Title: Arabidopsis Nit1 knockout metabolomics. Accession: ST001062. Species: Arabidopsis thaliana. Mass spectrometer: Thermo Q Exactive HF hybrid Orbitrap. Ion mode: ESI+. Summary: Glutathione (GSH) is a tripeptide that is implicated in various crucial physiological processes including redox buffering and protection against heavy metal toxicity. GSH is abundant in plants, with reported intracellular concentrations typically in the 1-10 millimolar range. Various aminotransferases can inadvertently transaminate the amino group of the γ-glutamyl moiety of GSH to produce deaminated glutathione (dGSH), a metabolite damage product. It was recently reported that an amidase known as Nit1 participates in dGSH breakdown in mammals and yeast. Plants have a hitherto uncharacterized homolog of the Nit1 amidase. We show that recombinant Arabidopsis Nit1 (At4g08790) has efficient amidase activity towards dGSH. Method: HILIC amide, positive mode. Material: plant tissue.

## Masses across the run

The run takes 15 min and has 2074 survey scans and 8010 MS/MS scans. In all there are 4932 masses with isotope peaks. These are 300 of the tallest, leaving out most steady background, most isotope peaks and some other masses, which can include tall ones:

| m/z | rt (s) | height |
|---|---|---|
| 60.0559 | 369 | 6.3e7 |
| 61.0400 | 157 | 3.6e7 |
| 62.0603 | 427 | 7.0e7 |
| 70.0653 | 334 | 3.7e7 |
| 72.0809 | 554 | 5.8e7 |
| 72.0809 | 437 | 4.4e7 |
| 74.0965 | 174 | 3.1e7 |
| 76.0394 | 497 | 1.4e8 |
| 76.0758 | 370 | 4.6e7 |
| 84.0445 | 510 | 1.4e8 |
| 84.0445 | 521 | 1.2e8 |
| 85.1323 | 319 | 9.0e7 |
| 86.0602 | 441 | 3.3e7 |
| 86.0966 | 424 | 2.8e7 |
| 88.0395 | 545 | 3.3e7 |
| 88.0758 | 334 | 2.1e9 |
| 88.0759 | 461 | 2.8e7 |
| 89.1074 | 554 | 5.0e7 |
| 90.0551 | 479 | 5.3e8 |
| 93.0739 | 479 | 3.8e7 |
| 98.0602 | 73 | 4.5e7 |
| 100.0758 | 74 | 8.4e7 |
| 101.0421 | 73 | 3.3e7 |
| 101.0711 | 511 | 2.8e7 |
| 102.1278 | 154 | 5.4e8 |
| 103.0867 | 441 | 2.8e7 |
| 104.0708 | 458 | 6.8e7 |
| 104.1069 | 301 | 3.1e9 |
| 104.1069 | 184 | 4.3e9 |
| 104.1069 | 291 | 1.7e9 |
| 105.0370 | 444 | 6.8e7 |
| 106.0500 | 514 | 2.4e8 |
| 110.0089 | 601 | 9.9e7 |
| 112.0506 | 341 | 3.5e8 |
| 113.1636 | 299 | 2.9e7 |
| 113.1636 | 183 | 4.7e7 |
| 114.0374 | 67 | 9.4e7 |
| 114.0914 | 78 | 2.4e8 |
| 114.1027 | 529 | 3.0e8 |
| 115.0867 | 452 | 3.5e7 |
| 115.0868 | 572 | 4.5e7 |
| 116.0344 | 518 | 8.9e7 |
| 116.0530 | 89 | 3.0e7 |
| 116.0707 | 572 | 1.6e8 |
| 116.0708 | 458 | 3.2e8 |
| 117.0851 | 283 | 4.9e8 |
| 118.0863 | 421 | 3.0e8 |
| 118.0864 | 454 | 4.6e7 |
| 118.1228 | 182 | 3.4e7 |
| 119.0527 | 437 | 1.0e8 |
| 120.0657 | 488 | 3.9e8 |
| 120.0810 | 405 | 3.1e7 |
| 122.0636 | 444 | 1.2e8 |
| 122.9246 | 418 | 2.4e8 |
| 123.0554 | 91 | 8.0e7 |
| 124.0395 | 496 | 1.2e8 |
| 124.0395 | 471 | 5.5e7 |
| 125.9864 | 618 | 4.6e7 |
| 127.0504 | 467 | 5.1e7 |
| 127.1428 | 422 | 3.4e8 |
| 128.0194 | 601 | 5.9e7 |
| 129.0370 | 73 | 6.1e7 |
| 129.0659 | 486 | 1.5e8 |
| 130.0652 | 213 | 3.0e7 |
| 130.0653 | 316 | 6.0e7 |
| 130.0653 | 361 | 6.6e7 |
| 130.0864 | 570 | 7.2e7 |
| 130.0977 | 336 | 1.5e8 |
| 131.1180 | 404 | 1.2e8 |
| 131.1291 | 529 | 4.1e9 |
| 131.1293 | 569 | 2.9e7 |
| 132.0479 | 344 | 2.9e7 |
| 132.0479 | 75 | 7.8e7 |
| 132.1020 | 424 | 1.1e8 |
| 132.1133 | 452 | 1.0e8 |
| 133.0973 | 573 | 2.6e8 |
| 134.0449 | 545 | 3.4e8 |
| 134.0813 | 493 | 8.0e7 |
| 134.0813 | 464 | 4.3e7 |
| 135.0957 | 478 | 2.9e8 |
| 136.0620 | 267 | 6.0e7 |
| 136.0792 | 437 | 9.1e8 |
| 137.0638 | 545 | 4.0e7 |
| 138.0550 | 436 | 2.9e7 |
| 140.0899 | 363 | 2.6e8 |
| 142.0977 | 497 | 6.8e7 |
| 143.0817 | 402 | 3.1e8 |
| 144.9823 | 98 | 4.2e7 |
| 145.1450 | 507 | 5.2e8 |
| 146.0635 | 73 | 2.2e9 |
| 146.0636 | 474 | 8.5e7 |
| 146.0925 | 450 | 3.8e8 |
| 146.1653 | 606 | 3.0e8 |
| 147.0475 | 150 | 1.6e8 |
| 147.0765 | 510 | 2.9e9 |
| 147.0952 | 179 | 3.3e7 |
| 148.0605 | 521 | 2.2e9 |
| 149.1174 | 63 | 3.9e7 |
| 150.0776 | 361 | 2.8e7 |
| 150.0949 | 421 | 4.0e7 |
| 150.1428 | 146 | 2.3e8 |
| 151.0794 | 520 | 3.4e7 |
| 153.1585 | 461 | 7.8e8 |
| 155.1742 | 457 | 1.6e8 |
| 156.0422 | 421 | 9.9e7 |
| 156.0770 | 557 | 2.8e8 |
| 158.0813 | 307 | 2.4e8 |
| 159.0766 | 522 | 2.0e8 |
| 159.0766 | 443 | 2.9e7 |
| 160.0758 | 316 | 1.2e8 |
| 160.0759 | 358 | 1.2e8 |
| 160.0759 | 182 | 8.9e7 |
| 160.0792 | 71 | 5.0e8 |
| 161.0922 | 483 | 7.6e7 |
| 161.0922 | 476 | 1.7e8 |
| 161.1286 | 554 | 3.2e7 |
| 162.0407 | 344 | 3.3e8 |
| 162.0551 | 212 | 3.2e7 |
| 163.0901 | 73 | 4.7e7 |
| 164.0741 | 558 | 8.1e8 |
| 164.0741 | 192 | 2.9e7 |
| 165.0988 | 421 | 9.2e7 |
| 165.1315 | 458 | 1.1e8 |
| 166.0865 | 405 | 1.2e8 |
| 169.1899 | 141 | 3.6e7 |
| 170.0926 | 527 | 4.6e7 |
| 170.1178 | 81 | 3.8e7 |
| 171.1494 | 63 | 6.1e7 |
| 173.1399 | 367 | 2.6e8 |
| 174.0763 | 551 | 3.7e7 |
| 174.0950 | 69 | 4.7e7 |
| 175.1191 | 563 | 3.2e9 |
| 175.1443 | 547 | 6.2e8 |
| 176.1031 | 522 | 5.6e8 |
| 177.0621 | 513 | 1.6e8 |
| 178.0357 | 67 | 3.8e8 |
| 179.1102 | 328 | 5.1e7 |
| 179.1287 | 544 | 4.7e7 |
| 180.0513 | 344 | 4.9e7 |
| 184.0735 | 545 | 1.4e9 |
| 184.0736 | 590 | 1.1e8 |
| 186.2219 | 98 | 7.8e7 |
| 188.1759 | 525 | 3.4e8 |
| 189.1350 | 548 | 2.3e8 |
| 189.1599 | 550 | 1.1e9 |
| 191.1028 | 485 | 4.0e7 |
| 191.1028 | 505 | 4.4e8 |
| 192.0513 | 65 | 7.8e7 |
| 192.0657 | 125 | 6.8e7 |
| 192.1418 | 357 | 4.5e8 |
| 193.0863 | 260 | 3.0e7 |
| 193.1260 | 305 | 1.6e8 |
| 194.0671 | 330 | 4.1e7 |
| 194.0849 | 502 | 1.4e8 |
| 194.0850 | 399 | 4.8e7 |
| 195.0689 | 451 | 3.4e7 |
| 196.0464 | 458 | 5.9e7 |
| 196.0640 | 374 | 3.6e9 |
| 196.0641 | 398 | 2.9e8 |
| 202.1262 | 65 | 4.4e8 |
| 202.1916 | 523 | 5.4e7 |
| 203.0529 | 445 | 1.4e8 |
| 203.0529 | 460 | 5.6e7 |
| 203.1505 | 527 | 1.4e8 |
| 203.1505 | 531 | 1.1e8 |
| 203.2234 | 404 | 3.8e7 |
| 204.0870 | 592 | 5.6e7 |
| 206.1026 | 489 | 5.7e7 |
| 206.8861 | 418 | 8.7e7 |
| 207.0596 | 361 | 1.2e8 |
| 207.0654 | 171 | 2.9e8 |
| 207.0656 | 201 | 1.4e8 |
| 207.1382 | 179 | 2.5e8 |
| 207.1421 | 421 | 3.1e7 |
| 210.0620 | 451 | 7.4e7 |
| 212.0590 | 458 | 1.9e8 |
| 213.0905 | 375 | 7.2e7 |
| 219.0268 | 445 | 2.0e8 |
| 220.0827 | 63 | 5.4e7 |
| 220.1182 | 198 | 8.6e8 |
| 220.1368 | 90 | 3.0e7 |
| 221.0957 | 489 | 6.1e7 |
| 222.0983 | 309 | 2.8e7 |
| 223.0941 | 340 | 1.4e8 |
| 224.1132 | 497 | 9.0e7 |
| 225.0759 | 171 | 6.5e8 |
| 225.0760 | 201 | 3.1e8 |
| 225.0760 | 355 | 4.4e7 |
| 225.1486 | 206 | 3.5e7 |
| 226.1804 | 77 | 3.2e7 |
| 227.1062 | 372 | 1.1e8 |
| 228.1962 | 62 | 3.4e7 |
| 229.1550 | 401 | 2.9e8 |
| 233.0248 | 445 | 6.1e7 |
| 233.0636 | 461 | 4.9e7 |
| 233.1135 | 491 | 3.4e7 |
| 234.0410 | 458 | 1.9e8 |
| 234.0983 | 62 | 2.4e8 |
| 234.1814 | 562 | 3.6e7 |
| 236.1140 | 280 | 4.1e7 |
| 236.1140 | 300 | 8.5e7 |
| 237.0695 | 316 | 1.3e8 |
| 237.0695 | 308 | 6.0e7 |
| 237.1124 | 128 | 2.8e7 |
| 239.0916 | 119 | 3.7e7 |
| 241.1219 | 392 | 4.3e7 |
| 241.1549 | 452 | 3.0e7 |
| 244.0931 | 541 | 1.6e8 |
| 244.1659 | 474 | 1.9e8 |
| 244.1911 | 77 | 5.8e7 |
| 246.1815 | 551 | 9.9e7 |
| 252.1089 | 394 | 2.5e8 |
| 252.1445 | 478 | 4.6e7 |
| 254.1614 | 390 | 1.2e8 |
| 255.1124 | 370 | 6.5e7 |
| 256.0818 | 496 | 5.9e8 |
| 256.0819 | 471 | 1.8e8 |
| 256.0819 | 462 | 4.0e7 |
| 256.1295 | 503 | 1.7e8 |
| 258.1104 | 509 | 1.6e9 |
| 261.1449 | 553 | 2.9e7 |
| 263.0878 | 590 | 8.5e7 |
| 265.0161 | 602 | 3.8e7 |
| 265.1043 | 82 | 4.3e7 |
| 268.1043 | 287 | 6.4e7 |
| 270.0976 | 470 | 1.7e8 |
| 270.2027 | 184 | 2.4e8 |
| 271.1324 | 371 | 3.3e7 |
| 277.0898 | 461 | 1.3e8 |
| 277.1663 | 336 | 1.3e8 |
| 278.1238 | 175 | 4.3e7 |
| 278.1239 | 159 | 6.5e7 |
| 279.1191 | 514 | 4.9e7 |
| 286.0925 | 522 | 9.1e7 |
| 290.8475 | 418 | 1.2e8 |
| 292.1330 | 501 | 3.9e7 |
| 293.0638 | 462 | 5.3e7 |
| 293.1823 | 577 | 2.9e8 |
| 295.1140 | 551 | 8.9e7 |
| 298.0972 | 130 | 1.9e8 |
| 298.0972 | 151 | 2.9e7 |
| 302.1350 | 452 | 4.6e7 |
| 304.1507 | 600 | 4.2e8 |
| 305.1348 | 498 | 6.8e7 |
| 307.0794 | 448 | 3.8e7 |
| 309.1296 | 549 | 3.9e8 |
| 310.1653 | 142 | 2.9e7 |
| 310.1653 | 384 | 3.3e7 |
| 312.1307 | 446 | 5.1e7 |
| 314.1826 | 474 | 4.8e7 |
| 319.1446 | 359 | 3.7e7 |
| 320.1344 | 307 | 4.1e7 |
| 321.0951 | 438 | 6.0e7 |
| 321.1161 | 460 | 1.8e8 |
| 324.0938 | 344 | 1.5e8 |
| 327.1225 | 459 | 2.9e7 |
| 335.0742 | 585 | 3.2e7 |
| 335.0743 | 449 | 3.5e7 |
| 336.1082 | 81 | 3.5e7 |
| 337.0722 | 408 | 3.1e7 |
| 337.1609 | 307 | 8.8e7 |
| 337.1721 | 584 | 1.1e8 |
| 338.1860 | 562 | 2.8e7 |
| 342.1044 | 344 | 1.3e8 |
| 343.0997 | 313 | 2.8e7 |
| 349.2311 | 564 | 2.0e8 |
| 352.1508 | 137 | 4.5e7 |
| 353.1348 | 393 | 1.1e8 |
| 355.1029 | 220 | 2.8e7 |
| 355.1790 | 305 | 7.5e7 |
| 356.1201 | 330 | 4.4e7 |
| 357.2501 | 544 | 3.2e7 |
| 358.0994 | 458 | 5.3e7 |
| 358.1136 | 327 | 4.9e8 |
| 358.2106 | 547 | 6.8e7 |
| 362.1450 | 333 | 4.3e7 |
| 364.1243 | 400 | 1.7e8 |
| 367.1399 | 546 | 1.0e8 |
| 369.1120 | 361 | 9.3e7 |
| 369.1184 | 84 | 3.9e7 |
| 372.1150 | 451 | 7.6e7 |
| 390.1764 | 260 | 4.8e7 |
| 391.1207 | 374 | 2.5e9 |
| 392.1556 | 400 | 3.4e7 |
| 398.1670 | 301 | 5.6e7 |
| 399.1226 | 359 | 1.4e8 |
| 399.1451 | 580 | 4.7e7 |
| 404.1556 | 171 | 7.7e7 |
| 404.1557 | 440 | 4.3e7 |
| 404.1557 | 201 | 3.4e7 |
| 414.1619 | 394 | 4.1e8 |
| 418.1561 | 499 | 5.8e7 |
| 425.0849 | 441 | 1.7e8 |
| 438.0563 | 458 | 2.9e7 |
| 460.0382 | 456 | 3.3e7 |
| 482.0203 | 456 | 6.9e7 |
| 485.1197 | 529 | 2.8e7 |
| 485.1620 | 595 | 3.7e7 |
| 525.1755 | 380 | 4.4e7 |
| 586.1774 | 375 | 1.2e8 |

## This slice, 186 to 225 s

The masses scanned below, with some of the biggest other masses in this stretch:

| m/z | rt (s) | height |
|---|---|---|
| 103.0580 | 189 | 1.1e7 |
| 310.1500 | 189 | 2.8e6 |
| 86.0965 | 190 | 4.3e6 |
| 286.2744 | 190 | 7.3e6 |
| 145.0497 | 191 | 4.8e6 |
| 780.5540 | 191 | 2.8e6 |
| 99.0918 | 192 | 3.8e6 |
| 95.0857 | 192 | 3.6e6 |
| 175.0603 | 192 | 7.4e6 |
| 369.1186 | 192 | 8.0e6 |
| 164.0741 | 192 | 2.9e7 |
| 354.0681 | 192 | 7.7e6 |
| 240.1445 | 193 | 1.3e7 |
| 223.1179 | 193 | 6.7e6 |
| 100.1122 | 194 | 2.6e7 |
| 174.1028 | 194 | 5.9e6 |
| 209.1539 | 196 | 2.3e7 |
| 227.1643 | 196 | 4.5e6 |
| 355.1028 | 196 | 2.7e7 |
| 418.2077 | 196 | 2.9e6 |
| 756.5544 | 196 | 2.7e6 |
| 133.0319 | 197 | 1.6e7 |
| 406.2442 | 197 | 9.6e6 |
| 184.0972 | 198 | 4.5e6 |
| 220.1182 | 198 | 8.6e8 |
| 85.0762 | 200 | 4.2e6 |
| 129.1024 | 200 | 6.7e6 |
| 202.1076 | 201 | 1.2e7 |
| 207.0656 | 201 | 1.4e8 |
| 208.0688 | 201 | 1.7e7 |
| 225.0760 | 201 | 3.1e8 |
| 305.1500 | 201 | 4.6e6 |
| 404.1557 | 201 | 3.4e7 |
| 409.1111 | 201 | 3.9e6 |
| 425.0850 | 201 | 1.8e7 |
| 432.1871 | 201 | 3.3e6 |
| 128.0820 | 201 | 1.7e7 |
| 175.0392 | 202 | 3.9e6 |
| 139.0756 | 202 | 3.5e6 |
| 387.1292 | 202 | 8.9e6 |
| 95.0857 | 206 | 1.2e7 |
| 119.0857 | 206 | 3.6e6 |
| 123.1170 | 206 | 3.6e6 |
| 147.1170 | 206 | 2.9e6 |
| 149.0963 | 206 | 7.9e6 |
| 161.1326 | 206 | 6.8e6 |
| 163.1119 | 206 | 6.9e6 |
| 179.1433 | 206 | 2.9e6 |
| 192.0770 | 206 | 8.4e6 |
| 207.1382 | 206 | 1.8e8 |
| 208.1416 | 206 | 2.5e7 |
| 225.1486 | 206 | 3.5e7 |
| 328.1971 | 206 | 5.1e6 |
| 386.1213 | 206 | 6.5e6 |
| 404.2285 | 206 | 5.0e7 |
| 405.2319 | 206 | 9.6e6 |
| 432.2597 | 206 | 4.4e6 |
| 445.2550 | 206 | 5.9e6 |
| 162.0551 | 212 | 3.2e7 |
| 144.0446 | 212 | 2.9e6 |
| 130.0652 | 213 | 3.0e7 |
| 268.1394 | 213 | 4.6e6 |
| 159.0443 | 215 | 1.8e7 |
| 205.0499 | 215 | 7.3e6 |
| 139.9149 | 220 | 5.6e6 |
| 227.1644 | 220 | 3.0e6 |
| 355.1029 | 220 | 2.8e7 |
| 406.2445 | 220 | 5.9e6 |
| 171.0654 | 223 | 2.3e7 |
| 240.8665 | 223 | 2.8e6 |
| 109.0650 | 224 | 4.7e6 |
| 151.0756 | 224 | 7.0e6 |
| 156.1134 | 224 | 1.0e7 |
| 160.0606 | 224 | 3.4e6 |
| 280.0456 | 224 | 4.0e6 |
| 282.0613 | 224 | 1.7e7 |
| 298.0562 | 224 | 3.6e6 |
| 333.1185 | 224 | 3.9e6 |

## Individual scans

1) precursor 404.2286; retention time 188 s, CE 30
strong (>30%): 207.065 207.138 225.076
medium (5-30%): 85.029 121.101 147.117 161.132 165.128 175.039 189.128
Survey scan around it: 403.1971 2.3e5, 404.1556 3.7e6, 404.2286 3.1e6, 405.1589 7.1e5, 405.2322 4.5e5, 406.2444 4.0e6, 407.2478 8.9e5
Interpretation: C19H34NO8+; most likely C19H30O8 as [M+NH4]+. No structure assigned. Estimated probability 0.93.
Fragment ions: 85.029 C4H5O2+; 121.101 C9H13+; 147.117 C11H15+; 161.132 C12H17+; 165.128 C11H17O+; 175.039 C10H7O3+; 189.128 C13H17O+; 207.065 C11H11O4+; 207.138 C13H19O2+

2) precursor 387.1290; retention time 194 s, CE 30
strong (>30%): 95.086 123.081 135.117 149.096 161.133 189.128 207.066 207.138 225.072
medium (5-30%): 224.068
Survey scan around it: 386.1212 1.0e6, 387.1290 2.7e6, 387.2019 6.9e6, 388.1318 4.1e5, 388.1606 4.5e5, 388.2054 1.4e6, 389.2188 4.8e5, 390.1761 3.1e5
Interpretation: Tentatively Sinapoylhexoside, COc1cc(C=CC(=O)OC2OC(CO)C(O)C(O)C2O)cc(OC)c1O or a related isomer (C17H22O10, [M+H]+). Estimated probability 0.57. The spectrum may be mixed.
Fragment ions: 95.086 C7H11+; 123.081 C8H11O+; 135.117 C10H15+; 149.096 C10H13O+; 161.133 C12H17+; 189.128 C13H17O+; 207.066 C11H11O4+; 207.138 C13H19O2+; 224.068 C11H12O5+•

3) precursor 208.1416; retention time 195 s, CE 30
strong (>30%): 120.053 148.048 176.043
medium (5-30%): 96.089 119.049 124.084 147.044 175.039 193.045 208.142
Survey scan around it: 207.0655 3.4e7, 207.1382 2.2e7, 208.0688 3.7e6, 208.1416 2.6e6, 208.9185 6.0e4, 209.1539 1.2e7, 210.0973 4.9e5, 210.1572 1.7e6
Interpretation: Ion formula C13H19O2+; adduct and structure open. The selected precursor is its M+1 isotope peak. The spectrum may be mixed.

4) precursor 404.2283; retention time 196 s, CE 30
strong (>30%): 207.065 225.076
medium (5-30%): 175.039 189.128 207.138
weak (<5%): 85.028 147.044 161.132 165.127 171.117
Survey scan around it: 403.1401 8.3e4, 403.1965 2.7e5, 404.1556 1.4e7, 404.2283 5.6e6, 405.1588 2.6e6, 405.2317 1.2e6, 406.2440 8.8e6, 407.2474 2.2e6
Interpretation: C19H34NO8+; most likely C19H30O8 as [M+NH4]+. No structure assigned. Estimated probability 0.89. The spectrum may be mixed.
Fragment ions: 175.039 C10H7O3+; 189.128 C13H17O+; 207.065 C11H11O4+; 207.138 C13H19O2+

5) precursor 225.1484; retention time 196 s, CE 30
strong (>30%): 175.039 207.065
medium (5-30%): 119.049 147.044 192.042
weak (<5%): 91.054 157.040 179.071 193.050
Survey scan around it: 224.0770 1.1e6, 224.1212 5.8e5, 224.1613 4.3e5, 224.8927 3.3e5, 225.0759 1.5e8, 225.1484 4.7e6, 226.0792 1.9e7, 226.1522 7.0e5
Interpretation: Ion formula C13H21O3+; adduct and structure open. A better scan would help confirm this. Much of the strong signal is not assigned to this ion. The spectrum may be mixed.

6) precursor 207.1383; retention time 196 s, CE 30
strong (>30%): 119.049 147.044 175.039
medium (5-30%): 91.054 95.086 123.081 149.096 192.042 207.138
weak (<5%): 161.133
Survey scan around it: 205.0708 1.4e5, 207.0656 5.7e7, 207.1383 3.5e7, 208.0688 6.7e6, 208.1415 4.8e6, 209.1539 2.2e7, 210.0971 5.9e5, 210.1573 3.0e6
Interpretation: Ion formula probably C13H19O2+. Much of the strong signal is not assigned to this ion. The spectrum may be mixed.

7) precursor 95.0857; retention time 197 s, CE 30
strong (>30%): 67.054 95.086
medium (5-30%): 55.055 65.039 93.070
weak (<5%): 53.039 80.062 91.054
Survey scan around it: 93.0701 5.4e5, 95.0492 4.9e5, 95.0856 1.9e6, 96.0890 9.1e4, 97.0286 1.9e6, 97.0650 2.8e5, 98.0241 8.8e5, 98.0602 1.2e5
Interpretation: Ion formula C7H11+; adduct and structure open. Estimated probability 1.00.
Fragment ions: 55.055 C4H7+ loss of C3H4; 65.039 C5H5+ loss of C2H6; 67.054 C5H7+ loss of C2H4; 95.086 C7H11+ (precursor)

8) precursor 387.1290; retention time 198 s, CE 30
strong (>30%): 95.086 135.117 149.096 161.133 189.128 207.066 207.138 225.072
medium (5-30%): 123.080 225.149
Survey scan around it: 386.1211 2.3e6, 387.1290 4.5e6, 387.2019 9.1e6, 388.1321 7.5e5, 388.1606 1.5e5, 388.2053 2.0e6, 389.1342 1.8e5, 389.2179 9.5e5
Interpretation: Tentatively Sinapoylhexoside, COc1cc(C=CC(=O)OC2OC(CO)C(O)C(O)C2O)cc(OC)c1O or a related isomer (C17H22O10, [M+H]+). Estimated probability 0.62. The spectrum may be mixed.
Fragment ions: 95.086 C7H11+; 123.080 C8H11O+; 135.117 C10H15+; 149.096 C10H13O+; 161.133 C12H17+; 189.128 C13H17O+; 207.066 C11H11O4+; 207.138 C13H19O2+; 225.149 C13H21O3+
Structure candidates for C17H22O10 [M+H]+, most likely first: Sinapoylhexoside, COc1cc(C=CC(=O)OC2OC(CO)C(O)C(O)C2O)cc(OC)c1O: 0.23; Sinapic acid O-glucoside, COc1cc(C=CC(=O)O)cc(OC)c1OC1OC(CO)C(O)C(O)C1O: 0.05; something else: 0.72

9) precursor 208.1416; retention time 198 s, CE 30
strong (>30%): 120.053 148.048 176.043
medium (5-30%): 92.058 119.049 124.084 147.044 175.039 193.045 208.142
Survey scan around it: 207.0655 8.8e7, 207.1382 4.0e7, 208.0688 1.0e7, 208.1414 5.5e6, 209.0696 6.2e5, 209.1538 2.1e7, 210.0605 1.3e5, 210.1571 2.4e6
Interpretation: Ion formula C13H19O2+; adduct and structure open. The selected precursor is its M+1 isotope peak. The spectrum may be mixed.

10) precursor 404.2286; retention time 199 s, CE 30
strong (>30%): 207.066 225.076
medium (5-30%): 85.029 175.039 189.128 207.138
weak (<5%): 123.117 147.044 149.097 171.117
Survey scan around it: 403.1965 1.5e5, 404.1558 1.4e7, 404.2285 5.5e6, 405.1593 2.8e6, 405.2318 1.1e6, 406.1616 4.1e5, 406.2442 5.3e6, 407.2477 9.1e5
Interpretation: C19H34NO8+; most likely C19H30O8 as [M+NH4]+. No structure assigned. Estimated probability 0.91.
Fragment ions: 85.029 C4H5O2+; 175.039 C10H7O3+; 189.128 C13H17O+; 207.066 C11H11O4+; 207.138 C13H19O2+

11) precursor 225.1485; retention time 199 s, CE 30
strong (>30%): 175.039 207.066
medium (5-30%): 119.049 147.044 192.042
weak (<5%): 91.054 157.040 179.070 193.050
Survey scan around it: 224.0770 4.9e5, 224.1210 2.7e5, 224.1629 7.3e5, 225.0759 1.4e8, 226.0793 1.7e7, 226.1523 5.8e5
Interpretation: Ion formula probably C13H21O3+. Another ion of the same compound would help confirm this. Much of the strong signal is not assigned to this ion. The spectrum may be mixed.

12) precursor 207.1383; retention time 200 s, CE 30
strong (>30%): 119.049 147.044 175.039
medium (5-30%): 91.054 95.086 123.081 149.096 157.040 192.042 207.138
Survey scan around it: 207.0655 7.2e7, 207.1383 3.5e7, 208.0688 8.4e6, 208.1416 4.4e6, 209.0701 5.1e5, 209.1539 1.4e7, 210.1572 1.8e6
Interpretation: Ion formula probably C13H19O2+. Much of the strong signal is not assigned to this ion. The spectrum may be mixed.

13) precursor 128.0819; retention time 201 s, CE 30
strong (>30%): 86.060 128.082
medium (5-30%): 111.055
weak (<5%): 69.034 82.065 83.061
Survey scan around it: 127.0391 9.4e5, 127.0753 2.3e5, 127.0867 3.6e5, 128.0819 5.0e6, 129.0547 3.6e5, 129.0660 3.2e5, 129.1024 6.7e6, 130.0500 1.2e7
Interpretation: Ion formula C5H10N3O+; adduct and structure open. Estimated probability 1.00.
Fragment ions: 86.060 C4H8NO+ loss of CH2N2; 111.055 C5H7N2O+ loss of NH3; 128.082 C5H10N3O+ (precursor)

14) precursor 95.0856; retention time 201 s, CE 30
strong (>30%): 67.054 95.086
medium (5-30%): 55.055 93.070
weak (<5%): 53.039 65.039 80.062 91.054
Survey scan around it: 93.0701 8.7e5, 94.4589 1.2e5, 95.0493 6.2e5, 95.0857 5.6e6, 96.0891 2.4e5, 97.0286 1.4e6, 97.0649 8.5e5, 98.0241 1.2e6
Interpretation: Ion formula C7H11+; adduct and structure open. Estimated probability 1.00.
Fragment ions: 55.055 C4H7+ loss of C3H4; 65.039 C5H5+ loss of C2H6; 67.054 C5H7+ loss of C2H4; 95.086 C7H11+ (precursor)

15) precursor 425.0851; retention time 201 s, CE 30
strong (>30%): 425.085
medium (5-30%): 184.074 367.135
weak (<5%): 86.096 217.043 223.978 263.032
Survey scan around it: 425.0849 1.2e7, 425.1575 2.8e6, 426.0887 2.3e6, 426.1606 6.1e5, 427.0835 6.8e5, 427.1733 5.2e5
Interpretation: Mass differences fit C6H10O5 to 263.032. Fragments with one fitting formula: 86.096 C5H12N+.

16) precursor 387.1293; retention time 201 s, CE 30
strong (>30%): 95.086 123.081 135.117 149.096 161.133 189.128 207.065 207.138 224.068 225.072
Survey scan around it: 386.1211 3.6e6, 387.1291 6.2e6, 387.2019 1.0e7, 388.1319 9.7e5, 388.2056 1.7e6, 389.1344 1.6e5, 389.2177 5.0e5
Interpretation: Tentatively Sinapoylhexoside, COc1cc(C=CC(=O)OC2OC(CO)C(O)C(O)C2O)cc(OC)c1O or a related isomer (C17H22O10, [M+H]+). Estimated probability 0.57. The spectrum may be mixed.
Fragment ions: 95.086 C7H11+; 123.081 C8H11O+; 135.117 C10H15+; 149.096 C10H13O+; 161.133 C12H17+; 189.128 C13H17O+; 207.065 C11H11O4+; 207.138 C13H19O2+; 224.068 C11H12O5+•

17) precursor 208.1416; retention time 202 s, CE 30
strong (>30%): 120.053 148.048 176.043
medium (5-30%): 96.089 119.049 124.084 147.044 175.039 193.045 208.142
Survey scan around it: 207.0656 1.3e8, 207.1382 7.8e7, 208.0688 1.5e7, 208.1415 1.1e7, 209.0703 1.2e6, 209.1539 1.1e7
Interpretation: Ion formula C13H19O2+; adduct and structure open. The selected precursor is its M+1 isotope peak. The spectrum may be mixed.

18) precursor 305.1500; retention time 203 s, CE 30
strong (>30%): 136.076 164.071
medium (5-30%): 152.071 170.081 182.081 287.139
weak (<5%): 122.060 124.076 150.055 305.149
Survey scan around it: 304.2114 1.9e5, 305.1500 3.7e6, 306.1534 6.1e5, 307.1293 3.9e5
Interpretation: Ion formula C16H21N2O4+; adduct and structure open. Estimated probability 1.00. Class: Pyridines and derivatives.
Fragment ions: 136.076 C8H10NO+; 152.071 C8H10NO2+; 164.071 C9H10NO2+; 170.081 C8H12NO3+; 182.081 C9H12NO3+; 287.139 C16H19N2O3+ loss of H2O; 305.149 C16H21N2O4+ (precursor)

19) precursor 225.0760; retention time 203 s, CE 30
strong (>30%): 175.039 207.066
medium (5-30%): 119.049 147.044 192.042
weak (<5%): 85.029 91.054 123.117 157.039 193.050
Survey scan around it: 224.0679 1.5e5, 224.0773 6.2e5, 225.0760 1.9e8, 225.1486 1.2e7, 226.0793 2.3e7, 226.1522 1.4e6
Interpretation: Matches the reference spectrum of Sinapic acid. Formula C11H12O5, ion [M+H]+, structure COc1cc(C=CC(=O)O)cc(OC)c1O. Stereochemistry is not determined.
Fragment ions: 91.054 C7H7+ benzyl/tropylium; 119.049 C8H7O+; 147.044 C9H7O2+ coumaroyl acylium; 175.039 C10H7O3+; 192.042 C10H8O4+•; 207.066 C11H11O4+ loss of H2O

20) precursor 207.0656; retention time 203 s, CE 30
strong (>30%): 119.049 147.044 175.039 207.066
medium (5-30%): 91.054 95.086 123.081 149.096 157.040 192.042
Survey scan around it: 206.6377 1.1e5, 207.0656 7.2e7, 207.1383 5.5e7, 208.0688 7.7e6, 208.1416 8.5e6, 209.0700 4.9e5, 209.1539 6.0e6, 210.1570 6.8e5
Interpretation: Elutes with scan 19, and together they fit one molecule, C11H12O5, as [M+H]+ there and [M+H-H2O]+ here. The ion is then C11H11O4+.
Fragment ions: 91.054 C7H7+; 119.049 C8H7O+ loss of C3H4O3; 123.081 C8H11O+ loss of C3O3; 147.044 C9H7O2+ loss of C2H4O2; 175.039 C10H7O3+ loss of CH4O; 192.042 C10H8O4+•; 207.066 C11H11O4+ (precursor)

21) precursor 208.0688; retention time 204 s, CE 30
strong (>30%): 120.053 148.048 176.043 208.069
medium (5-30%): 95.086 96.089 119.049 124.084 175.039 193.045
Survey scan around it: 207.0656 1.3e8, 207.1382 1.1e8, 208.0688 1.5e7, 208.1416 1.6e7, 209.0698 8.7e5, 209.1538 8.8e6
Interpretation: Ion formula C11H11O4+; adduct and structure open. The selected precursor is its M+1 isotope peak. The spectrum may be mixed.

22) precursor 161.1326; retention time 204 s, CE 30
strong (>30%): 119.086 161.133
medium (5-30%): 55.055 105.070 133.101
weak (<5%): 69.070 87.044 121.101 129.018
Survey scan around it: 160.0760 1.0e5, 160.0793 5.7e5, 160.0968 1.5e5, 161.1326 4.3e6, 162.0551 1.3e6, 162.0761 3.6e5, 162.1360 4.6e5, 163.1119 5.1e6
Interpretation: Ion formula C12H17+; adduct and structure open. Estimated probability 1.00.
Fragment ions: 55.055 C4H7+; 105.070 C8H9+ loss of C4H8; 119.086 C9H11+ loss of C3H6; 133.101 C10H13+ loss of C2H4; 161.133 C12H17+ (precursor)

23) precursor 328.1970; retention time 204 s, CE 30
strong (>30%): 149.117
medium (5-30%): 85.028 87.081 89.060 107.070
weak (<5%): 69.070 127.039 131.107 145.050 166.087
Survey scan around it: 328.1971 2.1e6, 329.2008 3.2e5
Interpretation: Ion formula C13H30NO8+; adduct and structure open. Estimated probability 1.00. Class: Organooxygen compounds.
Fragment ions: 69.070 C5H9+; 85.028 C4H5O2+; 87.081 C5H11O+; 89.060 C4H9O2+; 107.070 C4H11O3+; 149.117 C7H17O3+

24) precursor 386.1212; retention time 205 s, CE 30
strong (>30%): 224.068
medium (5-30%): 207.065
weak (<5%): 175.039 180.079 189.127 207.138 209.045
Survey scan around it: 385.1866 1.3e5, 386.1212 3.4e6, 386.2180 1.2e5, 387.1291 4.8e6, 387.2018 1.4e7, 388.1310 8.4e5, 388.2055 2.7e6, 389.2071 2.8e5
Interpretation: Ranked ion formulas (unconfirmed): C13H25NO10P+, score 0.62; C18H21NNaO7+, score 0.34. Assuming C13H25NO10P+: fragments: 224.068 C7H15NO5P+, 209.045 C10H9O5+, 207.065 C11H11O4+. Mass differences fit C6H10O5 to 224.068.

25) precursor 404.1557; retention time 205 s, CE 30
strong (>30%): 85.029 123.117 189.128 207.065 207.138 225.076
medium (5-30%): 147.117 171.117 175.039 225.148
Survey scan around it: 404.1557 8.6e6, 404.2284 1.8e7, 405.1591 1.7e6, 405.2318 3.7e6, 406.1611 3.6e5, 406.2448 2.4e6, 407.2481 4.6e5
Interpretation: Tentatively Sinapic acid O-glucoside, COc1cc(C=CC(=O)O)cc(OC)c1OC1OC(CO)C(O)C(O)C1O or a related isomer (C17H22O10, [M+NH4]+). Estimated probability 0.52. The spectrum may be mixed.
Fragment ions: 85.029 C4H5O2+; 123.117 C9H15+; 147.117 C11H15+; 171.117 C13H15+; 175.039 C10H7O3+; 189.128 C13H17O+; 207.065 C11H11O4+; 207.138 C13H19O2+; 225.076 C11H13O5+; 225.148 C13H21O3+
Structure candidates for C17H22O10 [M+NH4]+, most likely first: Sinapic acid O-glucoside, COc1cc(C=CC(=O)O)cc(OC)c1OC1OC(CO)C(O)C(O)C1O: 0.25; Sinapoylhexoside, COc1cc(C=CC(=O)OC2OC(CO)C(O)C(O)C2O)cc(OC)c1O: 0.24; something else: 0.51

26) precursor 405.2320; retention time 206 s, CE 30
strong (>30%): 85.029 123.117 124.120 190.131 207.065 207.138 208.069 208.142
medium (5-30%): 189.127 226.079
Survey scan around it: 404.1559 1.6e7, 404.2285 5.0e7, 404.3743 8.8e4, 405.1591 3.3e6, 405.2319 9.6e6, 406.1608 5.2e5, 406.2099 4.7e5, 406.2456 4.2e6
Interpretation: Ion formula C19H34NO8+; adduct and structure open. The selected precursor is its M+1 isotope peak.

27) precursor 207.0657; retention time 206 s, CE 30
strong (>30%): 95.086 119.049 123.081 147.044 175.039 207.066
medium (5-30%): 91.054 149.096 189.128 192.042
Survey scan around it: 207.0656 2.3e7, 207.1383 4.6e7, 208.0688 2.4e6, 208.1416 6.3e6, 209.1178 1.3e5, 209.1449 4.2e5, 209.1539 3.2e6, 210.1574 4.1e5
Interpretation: Elutes with scan 19, and together they fit one molecule, C11H12O5, as [M+H]+ there and [M+H-H2O]+ here. [M+H-H2O]+ of C11H12O5; probably Sinapic acid, COc1cc(C=CC(=O)O)cc(OC)c1O or a near isomer. Estimated probability 0.90. Class: Cinnamic acids and derivatives. The spectrum may be mixed.
Fragment ions: 91.054 C7H7+; 119.049 C8H7O+ loss of C3H4O3; 123.081 C8H11O+ loss of C3O3; 147.044 C9H7O2+ loss of C2H4O2; 175.039 C10H7O3+ loss of CH4O; 192.042 C10H8O4+•; 207.066 C11H11O4+ (precursor)
Structure candidates for C11H12O5 [M+H-H2O]+, most likely first: Sinapic acid, COc1cc(C=CC(=O)O)cc(OC)c1O: 0.40; something else: 0.60

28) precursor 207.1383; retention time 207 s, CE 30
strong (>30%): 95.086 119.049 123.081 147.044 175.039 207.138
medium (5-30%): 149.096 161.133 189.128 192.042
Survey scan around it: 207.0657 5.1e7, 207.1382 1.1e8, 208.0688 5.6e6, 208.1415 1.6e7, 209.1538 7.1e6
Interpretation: Ion formula C13H19O2+; adduct and structure open. A better scan would help confirm this. Estimated probability 0.90.
Fragment ions: 95.086 C7H11+; 119.049 C8H7O+ loss of C5H12O; 123.081 C8H11O+ loss of C5H8O; 149.096 C10H13O+ loss of C3H6O; 161.133 C12H17+ loss of CH2O2; 189.128 C13H17O+ loss of H2O; 207.138 C13H19O2+ (precursor)

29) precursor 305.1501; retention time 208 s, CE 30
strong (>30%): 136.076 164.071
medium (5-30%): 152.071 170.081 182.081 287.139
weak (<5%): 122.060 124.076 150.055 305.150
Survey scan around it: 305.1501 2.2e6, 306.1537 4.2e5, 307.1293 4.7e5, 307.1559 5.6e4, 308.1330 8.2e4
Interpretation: Ion formula C16H21N2O4+; adduct and structure open. Estimated probability 1.00. Class: Pyridines and derivatives.
Fragment ions: 136.076 C8H10NO+; 152.071 C8H10NO2+; 164.071 C9H10NO2+; 170.081 C8H12NO3+; 182.081 C9H12NO3+; 287.139 C16H19N2O3+ loss of H2O; 305.150 C16H21N2O4+ (precursor)

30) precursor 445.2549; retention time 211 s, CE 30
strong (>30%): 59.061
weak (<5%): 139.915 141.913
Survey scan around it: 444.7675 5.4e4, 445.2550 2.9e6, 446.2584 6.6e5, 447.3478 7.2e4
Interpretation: Ion formula C21H37N2O8+; adduct and structure open. Another ion of the same compound would help confirm this. Estimated probability 0.93.
Fragment ions: 59.061 C2H7N2+

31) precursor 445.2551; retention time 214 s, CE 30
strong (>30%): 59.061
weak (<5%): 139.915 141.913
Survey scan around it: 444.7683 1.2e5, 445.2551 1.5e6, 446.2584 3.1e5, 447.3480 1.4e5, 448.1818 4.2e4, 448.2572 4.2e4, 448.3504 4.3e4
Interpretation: Ion formula C21H37N2O8+; adduct and structure open. Another ion of the same compound would help confirm this. Estimated probability 0.92.
Fragment ions: 59.061 C2H7N2+

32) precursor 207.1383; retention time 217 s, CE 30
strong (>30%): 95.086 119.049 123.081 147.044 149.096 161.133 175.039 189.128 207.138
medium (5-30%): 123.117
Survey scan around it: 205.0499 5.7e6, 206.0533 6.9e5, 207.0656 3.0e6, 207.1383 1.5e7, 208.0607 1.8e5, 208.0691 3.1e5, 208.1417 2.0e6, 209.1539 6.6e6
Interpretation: Ion formula C13H19O2+; adduct and structure open. Possibly formed in the source. Estimated probability 1.00.
Fragment ions: 95.086 C7H11+; 119.049 C8H7O+ loss of C5H12O; 123.081 C8H11O+ loss of C5H8O; 123.117 C9H15+ loss of C4H4O2; 149.096 C10H13O+ loss of C3H6O; 161.133 C12H17+ loss of CH2O2; 189.128 C13H17O+ loss of H2O; 207.138 C13H19O2+ (precursor)

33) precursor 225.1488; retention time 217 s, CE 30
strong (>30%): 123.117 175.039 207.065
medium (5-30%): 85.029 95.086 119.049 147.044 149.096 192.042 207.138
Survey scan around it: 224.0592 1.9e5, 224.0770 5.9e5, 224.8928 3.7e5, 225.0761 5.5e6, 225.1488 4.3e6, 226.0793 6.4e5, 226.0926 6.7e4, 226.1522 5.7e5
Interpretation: C13H21O3+; most likely C13H20O3 as [M+H]+. No structure assigned. Much of the strong signal is not assigned to this ion. The spectrum may be mixed.

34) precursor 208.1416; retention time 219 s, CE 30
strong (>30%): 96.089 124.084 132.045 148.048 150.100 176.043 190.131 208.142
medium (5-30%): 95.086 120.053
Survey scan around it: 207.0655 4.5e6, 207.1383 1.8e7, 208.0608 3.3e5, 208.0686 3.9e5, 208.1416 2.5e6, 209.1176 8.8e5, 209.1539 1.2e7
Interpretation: Ion formula C13H19O2+; adduct and structure open. The selected precursor is its M+1 isotope peak.

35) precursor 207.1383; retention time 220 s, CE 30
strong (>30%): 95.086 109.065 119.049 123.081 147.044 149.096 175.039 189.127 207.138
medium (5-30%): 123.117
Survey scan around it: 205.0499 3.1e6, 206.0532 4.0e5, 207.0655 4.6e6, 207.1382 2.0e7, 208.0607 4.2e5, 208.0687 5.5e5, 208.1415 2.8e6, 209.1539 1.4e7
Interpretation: Ion formula C13H19O2+; adduct and structure open. Estimated probability 0.98.
Fragment ions: 95.086 C7H11+; 109.065 C7H9O+ loss of C6H10O; 119.049 C8H7O+ loss of C5H12O; 123.081 C8H11O+ loss of C5H8O; 123.117 C9H15+ loss of C4H4O2; 149.096 C10H13O+ loss of C3H6O; 189.127 C13H17O+ loss of H2O; 207.138 C13H19O2+ (precursor)
Structure candidates for C13H18O2 [M+H]+, most likely first: 3,5,5-trimethyl-4-[(E)-3-oxobut-1-enyl]cyclohex-2-en-1-one, CC(=O)C=CC1C(C)=CC(=O)CC1(C)C: 0.08; 4-Oxo-b-ionone, CC(=O)C=CC1=C(C)C(=O)CCC1(C)C: 0.03; something else: 0.89

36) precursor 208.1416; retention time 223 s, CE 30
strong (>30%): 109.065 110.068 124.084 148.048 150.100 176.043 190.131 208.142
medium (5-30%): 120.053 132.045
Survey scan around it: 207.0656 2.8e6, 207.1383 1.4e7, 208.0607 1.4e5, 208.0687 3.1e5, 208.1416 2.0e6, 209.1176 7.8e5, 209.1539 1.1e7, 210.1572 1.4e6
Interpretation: Ion formula C13H19O2+; adduct and structure open. The selected precursor is its M+1 isotope peak.

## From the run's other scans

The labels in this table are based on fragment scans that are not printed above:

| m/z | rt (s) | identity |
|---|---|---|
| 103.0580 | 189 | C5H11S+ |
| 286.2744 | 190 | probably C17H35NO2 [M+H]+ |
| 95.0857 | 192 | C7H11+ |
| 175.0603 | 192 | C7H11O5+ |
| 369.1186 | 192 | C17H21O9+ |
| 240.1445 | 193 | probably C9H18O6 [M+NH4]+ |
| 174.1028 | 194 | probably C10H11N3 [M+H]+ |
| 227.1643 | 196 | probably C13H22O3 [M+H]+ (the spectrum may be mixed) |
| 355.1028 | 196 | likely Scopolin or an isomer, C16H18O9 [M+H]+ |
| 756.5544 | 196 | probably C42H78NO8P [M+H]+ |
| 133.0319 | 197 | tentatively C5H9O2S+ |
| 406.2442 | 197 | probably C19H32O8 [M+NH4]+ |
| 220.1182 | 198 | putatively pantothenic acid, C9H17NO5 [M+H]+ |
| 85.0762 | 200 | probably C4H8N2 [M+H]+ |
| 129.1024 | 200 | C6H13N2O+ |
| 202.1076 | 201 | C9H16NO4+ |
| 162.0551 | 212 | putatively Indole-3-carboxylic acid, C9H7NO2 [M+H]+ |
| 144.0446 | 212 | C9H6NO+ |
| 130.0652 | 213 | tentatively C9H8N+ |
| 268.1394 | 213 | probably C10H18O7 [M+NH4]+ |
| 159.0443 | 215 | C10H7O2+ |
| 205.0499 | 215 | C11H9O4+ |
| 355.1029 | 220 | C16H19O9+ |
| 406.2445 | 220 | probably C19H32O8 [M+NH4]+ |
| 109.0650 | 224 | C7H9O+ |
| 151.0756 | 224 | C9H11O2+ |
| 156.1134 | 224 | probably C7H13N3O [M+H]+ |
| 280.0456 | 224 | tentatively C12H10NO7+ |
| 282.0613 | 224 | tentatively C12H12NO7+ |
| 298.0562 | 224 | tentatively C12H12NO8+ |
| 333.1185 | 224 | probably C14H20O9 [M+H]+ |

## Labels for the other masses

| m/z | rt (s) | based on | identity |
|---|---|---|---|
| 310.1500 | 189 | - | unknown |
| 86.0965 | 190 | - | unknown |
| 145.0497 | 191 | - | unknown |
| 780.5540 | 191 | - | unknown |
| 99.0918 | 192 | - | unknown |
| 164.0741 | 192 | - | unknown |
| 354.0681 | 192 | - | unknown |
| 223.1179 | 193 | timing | probably [M+H]+ of the molecule that gives 240.1445 (C9H18O6) |
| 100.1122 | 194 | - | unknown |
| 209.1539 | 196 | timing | probably [M+H-H2O]+ of the molecule that gives 227.1643 (C13H22O3) |
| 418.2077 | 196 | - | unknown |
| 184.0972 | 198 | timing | probably [M+H-2H2O]+ of the molecule that gives 220.1182 (putatively pantothenic acid) |
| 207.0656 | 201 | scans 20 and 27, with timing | probably [M+H-H2O]+ of the molecule that gives 225.0760 (putatively Sinapic acid) |
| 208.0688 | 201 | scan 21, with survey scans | probably an isotope peak of 207.0656 |
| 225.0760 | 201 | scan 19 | putatively Sinapic acid, C11H12O5 [M+H]+ |
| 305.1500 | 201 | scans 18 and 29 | C16H21N2O4+ |
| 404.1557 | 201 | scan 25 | tentatively Sinapic acid O-glucoside or an isomer, C17H22O10 [M+NH4]+ (the spectrum may be mixed) |
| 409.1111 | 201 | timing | probably [M+Na]+ of the molecule that gives 404.1557 (tentatively Sinapic acid O-glucoside or an isomer) |
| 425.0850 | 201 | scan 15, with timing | probably [M+K]+ of the molecule that gives 404.1557 (tentatively Sinapic acid O-glucoside or an isomer) |
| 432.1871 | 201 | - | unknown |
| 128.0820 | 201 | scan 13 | C5H10N3O+ |
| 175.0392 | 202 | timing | probably an in-source fragment of the molecule that gives 225.0760 (putatively Sinapic acid) |
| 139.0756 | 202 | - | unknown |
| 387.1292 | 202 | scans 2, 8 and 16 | tentatively Sinapoylhexoside or an isomer, C17H22O10 [M+H]+ (the spectrum may be mixed) |
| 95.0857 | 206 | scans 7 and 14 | C7H11+ |
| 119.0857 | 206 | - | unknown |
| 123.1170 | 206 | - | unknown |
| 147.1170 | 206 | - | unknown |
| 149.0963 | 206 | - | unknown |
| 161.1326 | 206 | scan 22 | C12H17+ |
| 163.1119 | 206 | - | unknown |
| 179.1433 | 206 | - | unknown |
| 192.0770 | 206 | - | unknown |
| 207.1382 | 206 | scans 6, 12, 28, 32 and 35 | tentatively C13H19O2+ (the spectrum may be mixed) |
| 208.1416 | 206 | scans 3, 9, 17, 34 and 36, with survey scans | probably an isotope peak of 207.1382 |
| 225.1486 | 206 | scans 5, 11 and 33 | probably C13H20O3 [M+H]+ (the spectrum may be mixed) |
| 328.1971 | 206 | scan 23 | C13H30NO8+ |
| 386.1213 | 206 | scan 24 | unknown |
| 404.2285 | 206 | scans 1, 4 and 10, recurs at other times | probably C19H30O8 [M+NH4]+ (perhaps background, or a peak's tail) |
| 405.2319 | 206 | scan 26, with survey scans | probably an isotope peak of 404.2285 |
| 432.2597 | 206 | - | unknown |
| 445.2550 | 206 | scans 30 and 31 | probably C21H37N2O8+ |
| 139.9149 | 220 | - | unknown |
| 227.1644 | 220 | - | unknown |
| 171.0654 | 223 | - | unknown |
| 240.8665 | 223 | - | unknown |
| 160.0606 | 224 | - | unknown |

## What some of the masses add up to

- At 193 s, 2 masses probably come from one molecule, C9H18O6: 240.1445 [M+NH4]+ and 223.1179 [M+H]+.
- At 196 s, 2 masses probably come from one molecule, C13H22O3: 227.1643 [M+H]+ and 209.1539 [M+H-H2O]+.
- At 198 s, 2 masses probably come from one molecule, putatively pantothenic acid (C9H17NO5): 220.1182 [M+H]+ and 184.0972 [M+H-2H2O]+.
- At 201 s, 3 masses probably come from one molecule, putatively Sinapic acid (C11H12O5): 225.0760 [M+H]+, 207.0656 [M+H-H2O]+ and 175.0392 fragment.
- At 201 s, 3 masses probably come from one molecule, tentatively Sinapic acid O-glucoside or an isomer (C17H22O10): 404.1557 [M+NH4]+, 409.1111 [M+Na]+ and 425.0850 [M+K]+.